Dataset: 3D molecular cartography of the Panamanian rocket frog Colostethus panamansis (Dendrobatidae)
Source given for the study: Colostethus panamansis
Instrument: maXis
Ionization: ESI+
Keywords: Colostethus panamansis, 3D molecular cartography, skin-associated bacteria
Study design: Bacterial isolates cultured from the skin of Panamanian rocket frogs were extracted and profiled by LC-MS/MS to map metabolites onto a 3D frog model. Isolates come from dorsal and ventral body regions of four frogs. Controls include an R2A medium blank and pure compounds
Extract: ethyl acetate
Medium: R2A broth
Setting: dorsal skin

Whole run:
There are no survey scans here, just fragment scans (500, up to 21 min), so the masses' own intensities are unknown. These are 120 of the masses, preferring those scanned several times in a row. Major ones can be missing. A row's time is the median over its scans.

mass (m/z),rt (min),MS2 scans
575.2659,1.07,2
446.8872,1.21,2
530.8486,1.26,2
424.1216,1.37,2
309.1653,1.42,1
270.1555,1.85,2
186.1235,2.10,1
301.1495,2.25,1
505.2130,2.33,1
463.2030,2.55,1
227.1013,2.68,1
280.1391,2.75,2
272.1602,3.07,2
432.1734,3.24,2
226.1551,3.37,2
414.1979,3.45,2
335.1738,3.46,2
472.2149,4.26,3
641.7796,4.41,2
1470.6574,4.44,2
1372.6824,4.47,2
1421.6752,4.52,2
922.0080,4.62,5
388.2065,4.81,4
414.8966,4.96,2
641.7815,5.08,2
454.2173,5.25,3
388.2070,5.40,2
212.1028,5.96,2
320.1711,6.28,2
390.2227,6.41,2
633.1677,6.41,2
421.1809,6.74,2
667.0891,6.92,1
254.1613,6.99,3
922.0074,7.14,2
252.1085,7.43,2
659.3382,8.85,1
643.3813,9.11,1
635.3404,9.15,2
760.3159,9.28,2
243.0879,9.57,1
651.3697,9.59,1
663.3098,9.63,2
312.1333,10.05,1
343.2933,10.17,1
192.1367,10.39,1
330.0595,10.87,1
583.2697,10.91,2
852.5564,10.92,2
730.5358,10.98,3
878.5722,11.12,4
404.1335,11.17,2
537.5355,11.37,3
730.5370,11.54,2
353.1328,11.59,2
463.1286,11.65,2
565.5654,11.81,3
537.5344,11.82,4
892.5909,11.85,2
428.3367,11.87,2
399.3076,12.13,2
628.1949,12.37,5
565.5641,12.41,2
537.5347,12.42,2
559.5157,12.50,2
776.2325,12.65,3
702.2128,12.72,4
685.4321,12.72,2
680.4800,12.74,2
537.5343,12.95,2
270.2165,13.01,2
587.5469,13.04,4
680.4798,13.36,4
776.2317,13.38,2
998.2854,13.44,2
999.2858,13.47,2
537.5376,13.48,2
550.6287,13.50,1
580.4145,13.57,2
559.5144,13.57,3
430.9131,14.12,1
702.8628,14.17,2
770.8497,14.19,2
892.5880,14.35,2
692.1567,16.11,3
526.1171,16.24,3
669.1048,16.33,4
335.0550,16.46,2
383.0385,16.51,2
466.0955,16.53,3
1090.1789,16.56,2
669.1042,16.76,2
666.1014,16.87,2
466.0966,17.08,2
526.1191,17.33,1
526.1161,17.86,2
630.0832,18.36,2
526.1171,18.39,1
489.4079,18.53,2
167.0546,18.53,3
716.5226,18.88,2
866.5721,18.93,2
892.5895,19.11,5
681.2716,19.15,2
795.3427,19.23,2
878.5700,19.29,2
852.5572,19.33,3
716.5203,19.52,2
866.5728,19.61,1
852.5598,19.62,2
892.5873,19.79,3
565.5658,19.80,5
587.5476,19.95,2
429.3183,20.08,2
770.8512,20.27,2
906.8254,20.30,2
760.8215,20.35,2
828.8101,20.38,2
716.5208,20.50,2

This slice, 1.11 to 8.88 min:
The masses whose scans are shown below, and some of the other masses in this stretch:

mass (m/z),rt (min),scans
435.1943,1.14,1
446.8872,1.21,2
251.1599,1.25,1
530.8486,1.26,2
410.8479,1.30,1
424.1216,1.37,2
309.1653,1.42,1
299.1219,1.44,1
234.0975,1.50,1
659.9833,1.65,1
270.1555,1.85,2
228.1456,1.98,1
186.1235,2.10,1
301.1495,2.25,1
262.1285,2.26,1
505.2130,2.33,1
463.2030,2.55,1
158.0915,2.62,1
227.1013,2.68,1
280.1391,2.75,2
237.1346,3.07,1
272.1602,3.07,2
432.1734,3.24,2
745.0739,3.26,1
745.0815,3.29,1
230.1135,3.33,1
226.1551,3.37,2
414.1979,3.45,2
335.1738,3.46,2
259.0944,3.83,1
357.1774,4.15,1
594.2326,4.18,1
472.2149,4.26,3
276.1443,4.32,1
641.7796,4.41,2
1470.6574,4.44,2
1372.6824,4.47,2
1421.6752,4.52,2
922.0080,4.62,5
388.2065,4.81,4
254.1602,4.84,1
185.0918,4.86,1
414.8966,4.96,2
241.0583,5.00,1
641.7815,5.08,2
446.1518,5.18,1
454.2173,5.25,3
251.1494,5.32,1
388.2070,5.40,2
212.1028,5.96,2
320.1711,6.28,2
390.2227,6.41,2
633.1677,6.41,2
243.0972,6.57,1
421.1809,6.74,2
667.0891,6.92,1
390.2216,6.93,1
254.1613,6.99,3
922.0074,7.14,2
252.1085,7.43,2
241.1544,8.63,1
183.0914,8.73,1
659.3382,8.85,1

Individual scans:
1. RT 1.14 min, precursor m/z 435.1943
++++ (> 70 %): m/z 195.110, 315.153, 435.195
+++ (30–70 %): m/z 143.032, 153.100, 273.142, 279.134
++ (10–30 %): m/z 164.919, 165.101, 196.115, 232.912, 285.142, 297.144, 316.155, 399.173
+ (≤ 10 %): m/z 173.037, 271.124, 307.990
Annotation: Best ion formula, uncertain: C16H32N2NaO10+. Another ion of the same compound would help confirm this.
Peaks: m/z 153.100 C6H14N2NaO+; m/z 195.110 C8H16N2NaO2+; m/z 271.124 C10H20N2NaO5+; m/z 273.142 C10H22N2NaO5+; m/z 279.134 C14H19N2O4+; m/z 435.195 C16H32N2NaO10+ precursor

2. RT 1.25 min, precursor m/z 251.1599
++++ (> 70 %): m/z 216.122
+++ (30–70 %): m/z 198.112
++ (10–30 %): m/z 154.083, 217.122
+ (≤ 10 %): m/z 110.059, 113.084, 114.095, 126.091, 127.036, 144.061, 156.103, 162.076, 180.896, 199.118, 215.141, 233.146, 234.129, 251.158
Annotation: C10H23N2O5+; most likely C10H22N2O5 as [M+H]+. No structure assigned.
Peaks: m/z 110.059 C6H8NO+; m/z 126.091 C7H12NO+; m/z 156.103 C8H14NO2+; m/z 198.112 C10H16NO3+ (2 H2O + NH3 lost); m/z 215.141 C10H19N2O3+ (2 H2O lost); m/z 216.122 C10H18NO4+ (H2O + NH3 lost); m/z 251.158 C10H23N2O5+ precursor
Chance of each structure for C10H22N2O5 [M+H]+: 0.10 NCCCCNCC(=O)C(O)C(O)C(O)CO (in silico); 0.06 NCCCCNCC1(O)OCC(O)C(O)C1O (in silico); 0.04 NCCCCNC(C=O)C(O)C(O)C(O)CO (in silico); 0.80 something else

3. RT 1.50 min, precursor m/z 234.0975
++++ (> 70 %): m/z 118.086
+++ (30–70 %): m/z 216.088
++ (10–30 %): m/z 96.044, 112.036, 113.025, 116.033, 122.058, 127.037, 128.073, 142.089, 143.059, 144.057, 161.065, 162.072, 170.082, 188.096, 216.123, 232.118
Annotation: Best ion formula, uncertain: C9H16NO6+.
Peaks: m/z 96.044 C5H6NO+; m/z 116.033 C4H6NO3+; m/z 118.086 C5H12NO2+; m/z 170.082 C8H12NO3+ (CH2O2 + H2O lost); m/z 216.088 C9H14NO5+ (H2O lost)

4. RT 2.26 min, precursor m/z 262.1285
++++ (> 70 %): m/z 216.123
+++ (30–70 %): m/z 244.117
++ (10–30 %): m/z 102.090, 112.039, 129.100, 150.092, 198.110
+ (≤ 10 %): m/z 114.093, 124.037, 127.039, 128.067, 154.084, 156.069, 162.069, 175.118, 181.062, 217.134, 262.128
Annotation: C11H20NO6+; most likely C11H19NO6 as [M+H]+. No structure assigned. Likely class: Carboxylic acids and derivatives.
Peaks: m/z 102.090 C5H12NO+; m/z 112.039 C5H6NO2+; m/z 114.093 C6H12NO+; m/z 127.039 C6H7O3+; m/z 150.092 C9H12NO+; m/z 198.110 C10H16NO3+ (CH2O2 + H2O lost); m/z 216.123 C10H18NO4+ (CH2O2 lost); m/z 244.117 C11H18NO5+ (H2O lost); m/z 262.128 C11H20NO6+ precursor

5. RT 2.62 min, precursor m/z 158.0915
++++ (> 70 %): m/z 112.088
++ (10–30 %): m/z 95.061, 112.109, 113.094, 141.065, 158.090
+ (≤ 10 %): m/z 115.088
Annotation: C6H12N3O2+; most likely C6H11N3O2 as [M+H]+. No structure assigned. Likely class: Carboxylic acids and derivatives.
Peaks: m/z 95.061 C5H7N2+ (CH5NO2 lost); m/z 112.088 C5H10N3+ (CH2O2 lost); m/z 115.088 C5H11N2O+ (HNCO lost); m/z 141.065 C6H9N2O2+ (NH3 lost)
Chance of each structure for C6H11N3O2 [M+H]+: 0.44 2-amino-5-(cyanoamino)pentanoic acid, N#CNCCCC(N)C(=O)O; 0.08 2-amino-3-(2,3-dihydro-1H-imidazol-4-yl)propanoic acid, NC(CC1=CNCN1)C(=O)O; 0.48 something else

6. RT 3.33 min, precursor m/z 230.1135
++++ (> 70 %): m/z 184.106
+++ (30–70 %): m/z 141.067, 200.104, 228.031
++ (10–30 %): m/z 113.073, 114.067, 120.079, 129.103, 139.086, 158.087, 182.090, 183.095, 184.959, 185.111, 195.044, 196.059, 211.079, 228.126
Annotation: Mass differences fit CH2O to 200.104.

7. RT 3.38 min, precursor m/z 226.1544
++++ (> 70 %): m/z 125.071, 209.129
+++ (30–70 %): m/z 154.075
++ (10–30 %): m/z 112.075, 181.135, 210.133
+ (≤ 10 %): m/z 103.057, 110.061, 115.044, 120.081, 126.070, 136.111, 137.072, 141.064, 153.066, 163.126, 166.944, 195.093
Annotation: C11H20N3O2+; most likely C11H19N3O2 as [M+H]+. No structure assigned. Likely class: Carboxylic acids and derivatives.
Peaks: m/z 110.061 C6H8NO+; m/z 112.075 C6H10NO+; m/z 120.081 C8H10N+; m/z 125.071 C6H9N2O+; m/z 136.111 C9H14N+ (C2H6N2O2 lost); m/z 137.072 C7H9N2O+ (C4H11NO lost); m/z 153.066 C7H9N2O2+ (C4H11N lost); m/z 181.135 C10H17N2O+ (CH3NO lost); m/z 209.129 C11H17N2O2+ (NH3 lost)
Chance of each structure for C11H19N3O2 [M+H]+: 0.39 NCCCCC1NC(=O)C2CCCN2C1=O; 0.61 something else

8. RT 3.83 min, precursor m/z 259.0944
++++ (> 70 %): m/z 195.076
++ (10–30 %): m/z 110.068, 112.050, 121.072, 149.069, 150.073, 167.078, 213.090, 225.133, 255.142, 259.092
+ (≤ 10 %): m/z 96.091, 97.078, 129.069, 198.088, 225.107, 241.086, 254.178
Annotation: Ranked ion formulas (unconfirmed): C11H11N6O2+, score 0.18. Mass differences fit CH2O2 to 213.090. Fragments with one fitting formula: 97.078 C5H9N2+.

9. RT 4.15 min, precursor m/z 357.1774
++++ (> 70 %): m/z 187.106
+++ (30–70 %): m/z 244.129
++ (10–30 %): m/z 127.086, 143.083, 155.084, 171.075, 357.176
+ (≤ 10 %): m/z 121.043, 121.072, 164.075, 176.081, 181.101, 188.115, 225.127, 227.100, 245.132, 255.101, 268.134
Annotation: Ranked ion formulas (unconfirmed): C13H30N2O7P+, score 0.40.

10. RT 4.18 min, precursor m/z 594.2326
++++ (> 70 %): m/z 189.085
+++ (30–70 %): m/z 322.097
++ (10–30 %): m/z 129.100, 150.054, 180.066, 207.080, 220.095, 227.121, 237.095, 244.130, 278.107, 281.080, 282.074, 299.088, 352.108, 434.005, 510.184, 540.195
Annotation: Not annotated.

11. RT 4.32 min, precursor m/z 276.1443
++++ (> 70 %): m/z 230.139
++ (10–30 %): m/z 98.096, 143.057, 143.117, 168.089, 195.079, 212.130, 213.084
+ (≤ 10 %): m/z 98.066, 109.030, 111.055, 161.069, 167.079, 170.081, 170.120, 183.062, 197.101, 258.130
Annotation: Ranked ion formulas (unconfirmed): C12H22NO6+, score 0.78. The first would be C12H21NO6 as [M+H]+. If C12H22NO6+: peaks explained: 230.139 C11H20NO4+, 212.130 C11H18NO3+, 197.101 C7H17O6+, 170.081 C8H12NO3+, 98.096 C6H12N+. Mass differences fit CH2O2 to 230.139, CH2O2 + H2O to 212.130.

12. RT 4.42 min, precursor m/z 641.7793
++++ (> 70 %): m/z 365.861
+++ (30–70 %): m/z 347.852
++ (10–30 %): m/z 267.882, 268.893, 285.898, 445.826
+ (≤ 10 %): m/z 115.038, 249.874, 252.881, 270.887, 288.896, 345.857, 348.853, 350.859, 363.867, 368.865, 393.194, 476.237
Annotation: Likely inorganic or metal-containing ion.

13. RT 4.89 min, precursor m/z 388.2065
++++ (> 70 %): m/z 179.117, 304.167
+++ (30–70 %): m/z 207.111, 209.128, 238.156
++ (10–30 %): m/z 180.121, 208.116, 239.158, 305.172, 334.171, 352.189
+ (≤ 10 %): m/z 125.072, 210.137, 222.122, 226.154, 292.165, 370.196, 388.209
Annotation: Ranked ion formulas (unconfirmed): C17H30N3O7+, score 0.30. Mass differences fit 3 H2O to 334.171.

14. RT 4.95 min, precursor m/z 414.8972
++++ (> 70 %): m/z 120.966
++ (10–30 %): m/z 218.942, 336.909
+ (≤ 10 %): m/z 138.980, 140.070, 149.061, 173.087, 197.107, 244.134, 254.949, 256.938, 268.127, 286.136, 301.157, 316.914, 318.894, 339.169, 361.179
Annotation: Likely inorganic or metal-containing ion. A better scan would help confirm this.

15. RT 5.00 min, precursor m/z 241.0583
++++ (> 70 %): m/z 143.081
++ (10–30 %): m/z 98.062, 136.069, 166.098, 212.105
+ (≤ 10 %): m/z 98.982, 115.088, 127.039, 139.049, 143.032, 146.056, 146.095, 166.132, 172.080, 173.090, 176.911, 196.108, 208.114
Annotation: Best ion formula, uncertain: C6H14N2O6P+.
Peaks: m/z 115.088 C5H11N2O+; m/z 127.039 C6H7O3+; m/z 139.049 C6H7N2O2+; m/z 143.081 C6H11N2O2+ (H3PO4 lost)

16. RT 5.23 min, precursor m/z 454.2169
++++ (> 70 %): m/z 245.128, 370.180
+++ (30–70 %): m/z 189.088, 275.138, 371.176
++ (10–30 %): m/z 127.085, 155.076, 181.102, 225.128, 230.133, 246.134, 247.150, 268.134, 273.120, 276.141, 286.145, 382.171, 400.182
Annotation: Ranked ion formulas (unconfirmed): C25H32N3O3S+, score 0.21. Mass differences fit 3 H2O to 400.182.

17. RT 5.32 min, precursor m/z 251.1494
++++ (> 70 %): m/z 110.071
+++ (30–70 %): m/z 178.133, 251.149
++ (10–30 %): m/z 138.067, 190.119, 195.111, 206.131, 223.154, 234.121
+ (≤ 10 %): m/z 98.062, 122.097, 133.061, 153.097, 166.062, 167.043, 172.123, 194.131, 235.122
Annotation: Best ion formula, uncertain: C12H19N4O2+. Likely class: Carboxylic acids and derivatives.
Peaks: m/z 98.062 C5H8NO+; m/z 110.071 C5H8N3+; m/z 122.097 C8H12N+; m/z 138.067 C6H8N3O+; m/z 166.062 C7H8N3O2+ (C5H11N lost); m/z 178.133 C10H16N3+ (C2H3NO2 lost); m/z 195.111 C10H15N2O2+ (C2H4N2 lost); m/z 206.131 C11H16N3O+ (CH3NO lost); m/z 223.154 C11H19N4O+ (CO lost); m/z 235.122 C11H15N4O2+ (CH4 lost); m/z 251.149 C12H19N4O2+ precursor
Chance of each structure for C12H20N4O3 [M+H-H2O]+: 0.14 Histidinyl-Leucine, CC(C)CC(NC(=O)C(N)Cc1c[nH]cn1)C(=O)O; 0.86 something else

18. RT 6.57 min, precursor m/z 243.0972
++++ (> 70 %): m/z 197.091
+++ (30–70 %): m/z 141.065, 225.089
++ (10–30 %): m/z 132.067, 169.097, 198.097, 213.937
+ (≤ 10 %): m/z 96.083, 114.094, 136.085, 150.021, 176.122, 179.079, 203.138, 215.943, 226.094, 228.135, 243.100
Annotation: C10H15N2O5+; most likely C10H14N2O5 as [M+H]+. No structure assigned.
Peaks: m/z 96.083 C6H10N+; m/z 132.067 C5H10NO3+; m/z 141.065 C6H9N2O2+; m/z 169.097 C8H13N2O2+ (C2H2O3 lost); m/z 197.091 C9H13N2O3+ (CH2O2 lost); m/z 225.089 C10H13N2O4+ (H2O lost); m/z 243.100 C10H15N2O5+ precursor
Chance of each structure for C10H14N2O5 [M+H]+: 0.13 O=C(O)CCC1NC(=O)C2CC(O)CN2C1=O (in silico); 0.03 O=C(O)C(O)CC1NC(=O)C2CCCN2C1=O (in silico); 0.84 something else

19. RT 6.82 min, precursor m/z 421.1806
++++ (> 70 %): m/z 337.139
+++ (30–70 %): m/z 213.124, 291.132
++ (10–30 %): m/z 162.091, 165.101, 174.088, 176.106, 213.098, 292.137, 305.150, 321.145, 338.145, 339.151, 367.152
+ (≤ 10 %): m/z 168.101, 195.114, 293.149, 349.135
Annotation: Ranked ion formulas (unconfirmed): C17H29N2O10+, score 0.16.

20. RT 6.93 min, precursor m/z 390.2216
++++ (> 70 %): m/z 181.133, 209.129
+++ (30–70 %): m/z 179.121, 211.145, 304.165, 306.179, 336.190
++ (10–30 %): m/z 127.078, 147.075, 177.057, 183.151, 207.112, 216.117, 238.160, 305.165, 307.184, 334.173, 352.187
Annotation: Ranked ion formulas (unconfirmed): C21H29FN3O3+, score 0.22. Mass differences fit 3 H2O to 336.190. Fragments with one fitting formula: 147.075 C5H11N2O3+.

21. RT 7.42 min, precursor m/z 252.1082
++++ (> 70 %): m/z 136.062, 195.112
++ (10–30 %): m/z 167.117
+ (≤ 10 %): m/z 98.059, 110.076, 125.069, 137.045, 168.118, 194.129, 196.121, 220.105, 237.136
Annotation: [M+H]+ of C10H13N5O3; a weak lead is Deoxyadenosine, Nc1ncnc2c1ncn2C1CC(O)C(CO)O1 or something close to it.
Peaks: m/z 98.059 C5H8NO+; m/z 136.062 C5H6N5+; m/z 137.045 C5H5N4O+; m/z 196.121 C8H14N5O+ (C2O2 lost)
Chance of each structure for C10H13N5O3 [M+H]+: 0.40 Deoxyadenosine, Nc1ncnc2c1ncn2C1CC(O)C(CO)O1; 0.06 5'-deoxyadenosine, CC1OC(n2cnc3c(N)ncnc32)C(O)C1O; 0.05 cordycepin, Nc1ncnc2c1ncn2C1OC(CO)CC1O; 0.49 something else

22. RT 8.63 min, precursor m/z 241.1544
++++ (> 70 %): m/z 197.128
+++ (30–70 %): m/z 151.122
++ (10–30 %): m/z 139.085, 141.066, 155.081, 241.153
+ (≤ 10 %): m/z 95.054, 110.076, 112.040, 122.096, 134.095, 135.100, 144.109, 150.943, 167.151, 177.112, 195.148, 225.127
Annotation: Best ion formula, uncertain: C12H21N2O3+.
Peaks: m/z 122.096 C8H12N+; m/z 134.095 C9H12N+; m/z 139.085 C7H11N2O+; m/z 141.066 C6H9N2O2+; m/z 151.122 C9H15N2+ (C3H6O3 lost); m/z 155.081 C7H11N2O2+ (C5H10O lost); m/z 195.148 C11H19N2O+ (CH2O2 lost); m/z 197.128 C10H17N2O2+ (C2H4O lost); m/z 241.153 C12H21N2O3+ precursor

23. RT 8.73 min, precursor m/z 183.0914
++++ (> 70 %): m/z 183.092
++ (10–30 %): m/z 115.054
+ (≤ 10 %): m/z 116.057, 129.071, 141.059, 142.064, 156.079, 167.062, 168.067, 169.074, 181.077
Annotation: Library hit: Harman; C12H10N2; [M+H]+; Cc1nccc2c1[nH]c1ccccc12. No standard was run, so an isomer is possible. Class: Alkaloids and derivatives > Harmala alkaloids.
Peaks: m/z 115.054 C9H7+ (C3H4N2 lost); m/z 129.071 C10H9+ (C2H2N2 lost); m/z 142.064 C10H8N+ (C2H3N lost); m/z 156.079 C11H10N+ (HCN lost); m/z 183.092 C12H11N2+ precursor

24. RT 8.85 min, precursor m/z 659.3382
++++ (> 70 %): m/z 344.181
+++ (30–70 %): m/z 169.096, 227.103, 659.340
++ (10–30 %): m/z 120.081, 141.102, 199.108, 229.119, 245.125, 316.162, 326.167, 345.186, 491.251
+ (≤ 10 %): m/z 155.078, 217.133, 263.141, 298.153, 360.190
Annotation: C32H47N6O9+; most likely C32H46N6O9 as [M+H]+. No structure assigned. Likely class: Carboxylic acids and derivatives.
Peaks: m/z 120.081 C8H10N+; m/z 141.102 C7H13N2O+; m/z 199.108 C9H15N2O3+; m/z 217.133 C13H17N2O+; m/z 245.125 C9H17N4O4+; m/z 659.340 C32H47N6O9+ precursor
Chance of each structure for C32H46N6O9 [M+H]+: 0.23 CC(N)C(=O)N1CCCC1C(=O)NC(Cc1ccccc1)C(=O)N1CCCC1C(=O)NC(CCC(=O)O)C(=O)NC(C(=O)O)C(C)C (in silico); 0.77 something else

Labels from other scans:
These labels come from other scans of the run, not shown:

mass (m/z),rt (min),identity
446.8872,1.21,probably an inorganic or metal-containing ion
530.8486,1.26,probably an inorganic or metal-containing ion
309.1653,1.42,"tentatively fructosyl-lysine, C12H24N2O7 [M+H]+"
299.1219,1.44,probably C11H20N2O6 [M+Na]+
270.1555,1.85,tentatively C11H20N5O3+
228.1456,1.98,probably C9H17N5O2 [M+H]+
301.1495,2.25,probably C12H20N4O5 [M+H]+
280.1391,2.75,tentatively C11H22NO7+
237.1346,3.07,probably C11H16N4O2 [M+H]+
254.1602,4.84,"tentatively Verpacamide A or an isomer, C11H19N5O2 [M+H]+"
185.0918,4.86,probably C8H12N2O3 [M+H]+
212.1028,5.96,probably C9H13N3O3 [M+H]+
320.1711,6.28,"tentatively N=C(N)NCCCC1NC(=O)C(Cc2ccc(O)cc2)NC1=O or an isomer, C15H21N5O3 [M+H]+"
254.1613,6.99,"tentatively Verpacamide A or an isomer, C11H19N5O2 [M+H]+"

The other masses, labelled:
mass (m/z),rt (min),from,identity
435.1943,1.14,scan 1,tentatively C16H32N2NaO10+
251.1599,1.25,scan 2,probably C10H22N2O5 [M+H]+
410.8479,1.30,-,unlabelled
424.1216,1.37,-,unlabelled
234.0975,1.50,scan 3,tentatively C9H16NO6+
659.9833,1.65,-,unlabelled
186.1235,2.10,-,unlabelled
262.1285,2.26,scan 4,probably C11H19NO6 [M+H]+
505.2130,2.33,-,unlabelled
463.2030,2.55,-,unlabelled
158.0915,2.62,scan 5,probably C6H11N3O2 [M+H]+
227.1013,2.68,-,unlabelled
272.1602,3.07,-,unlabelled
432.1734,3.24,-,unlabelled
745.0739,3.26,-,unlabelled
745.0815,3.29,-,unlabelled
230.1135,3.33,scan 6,unlabelled
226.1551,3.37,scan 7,probably C11H19N3O2 [M+H]+
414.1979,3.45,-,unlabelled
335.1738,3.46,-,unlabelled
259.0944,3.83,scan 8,unlabelled
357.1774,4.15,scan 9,unlabelled
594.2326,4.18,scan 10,unlabelled
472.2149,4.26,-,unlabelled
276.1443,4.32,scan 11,unlabelled
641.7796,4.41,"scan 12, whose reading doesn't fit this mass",unlabelled
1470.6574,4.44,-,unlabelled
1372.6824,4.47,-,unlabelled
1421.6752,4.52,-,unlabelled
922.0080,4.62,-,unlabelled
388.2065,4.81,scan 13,unlabelled
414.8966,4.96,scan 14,probably an inorganic or metal-containing ion
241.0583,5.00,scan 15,tentatively C6H14N2O6P+
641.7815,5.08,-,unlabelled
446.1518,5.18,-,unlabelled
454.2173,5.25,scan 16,unlabelled
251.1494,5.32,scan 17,tentatively C12H19N4O2+
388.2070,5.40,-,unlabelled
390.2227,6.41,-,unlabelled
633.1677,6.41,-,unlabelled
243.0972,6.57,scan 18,probably C10H14N2O5 [M+H]+
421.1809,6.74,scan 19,unlabelled
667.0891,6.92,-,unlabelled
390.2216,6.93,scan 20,unlabelled
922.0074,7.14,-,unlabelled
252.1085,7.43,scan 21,"tentatively Deoxyadenosine or an isomer, C10H13N5O3 [M+H]+"
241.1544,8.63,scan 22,tentatively C12H21N2O3+
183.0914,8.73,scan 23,"putatively Harman, C12H10N2 [M+H]+"
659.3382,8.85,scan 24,probably C32H46N6O9 [M+H]+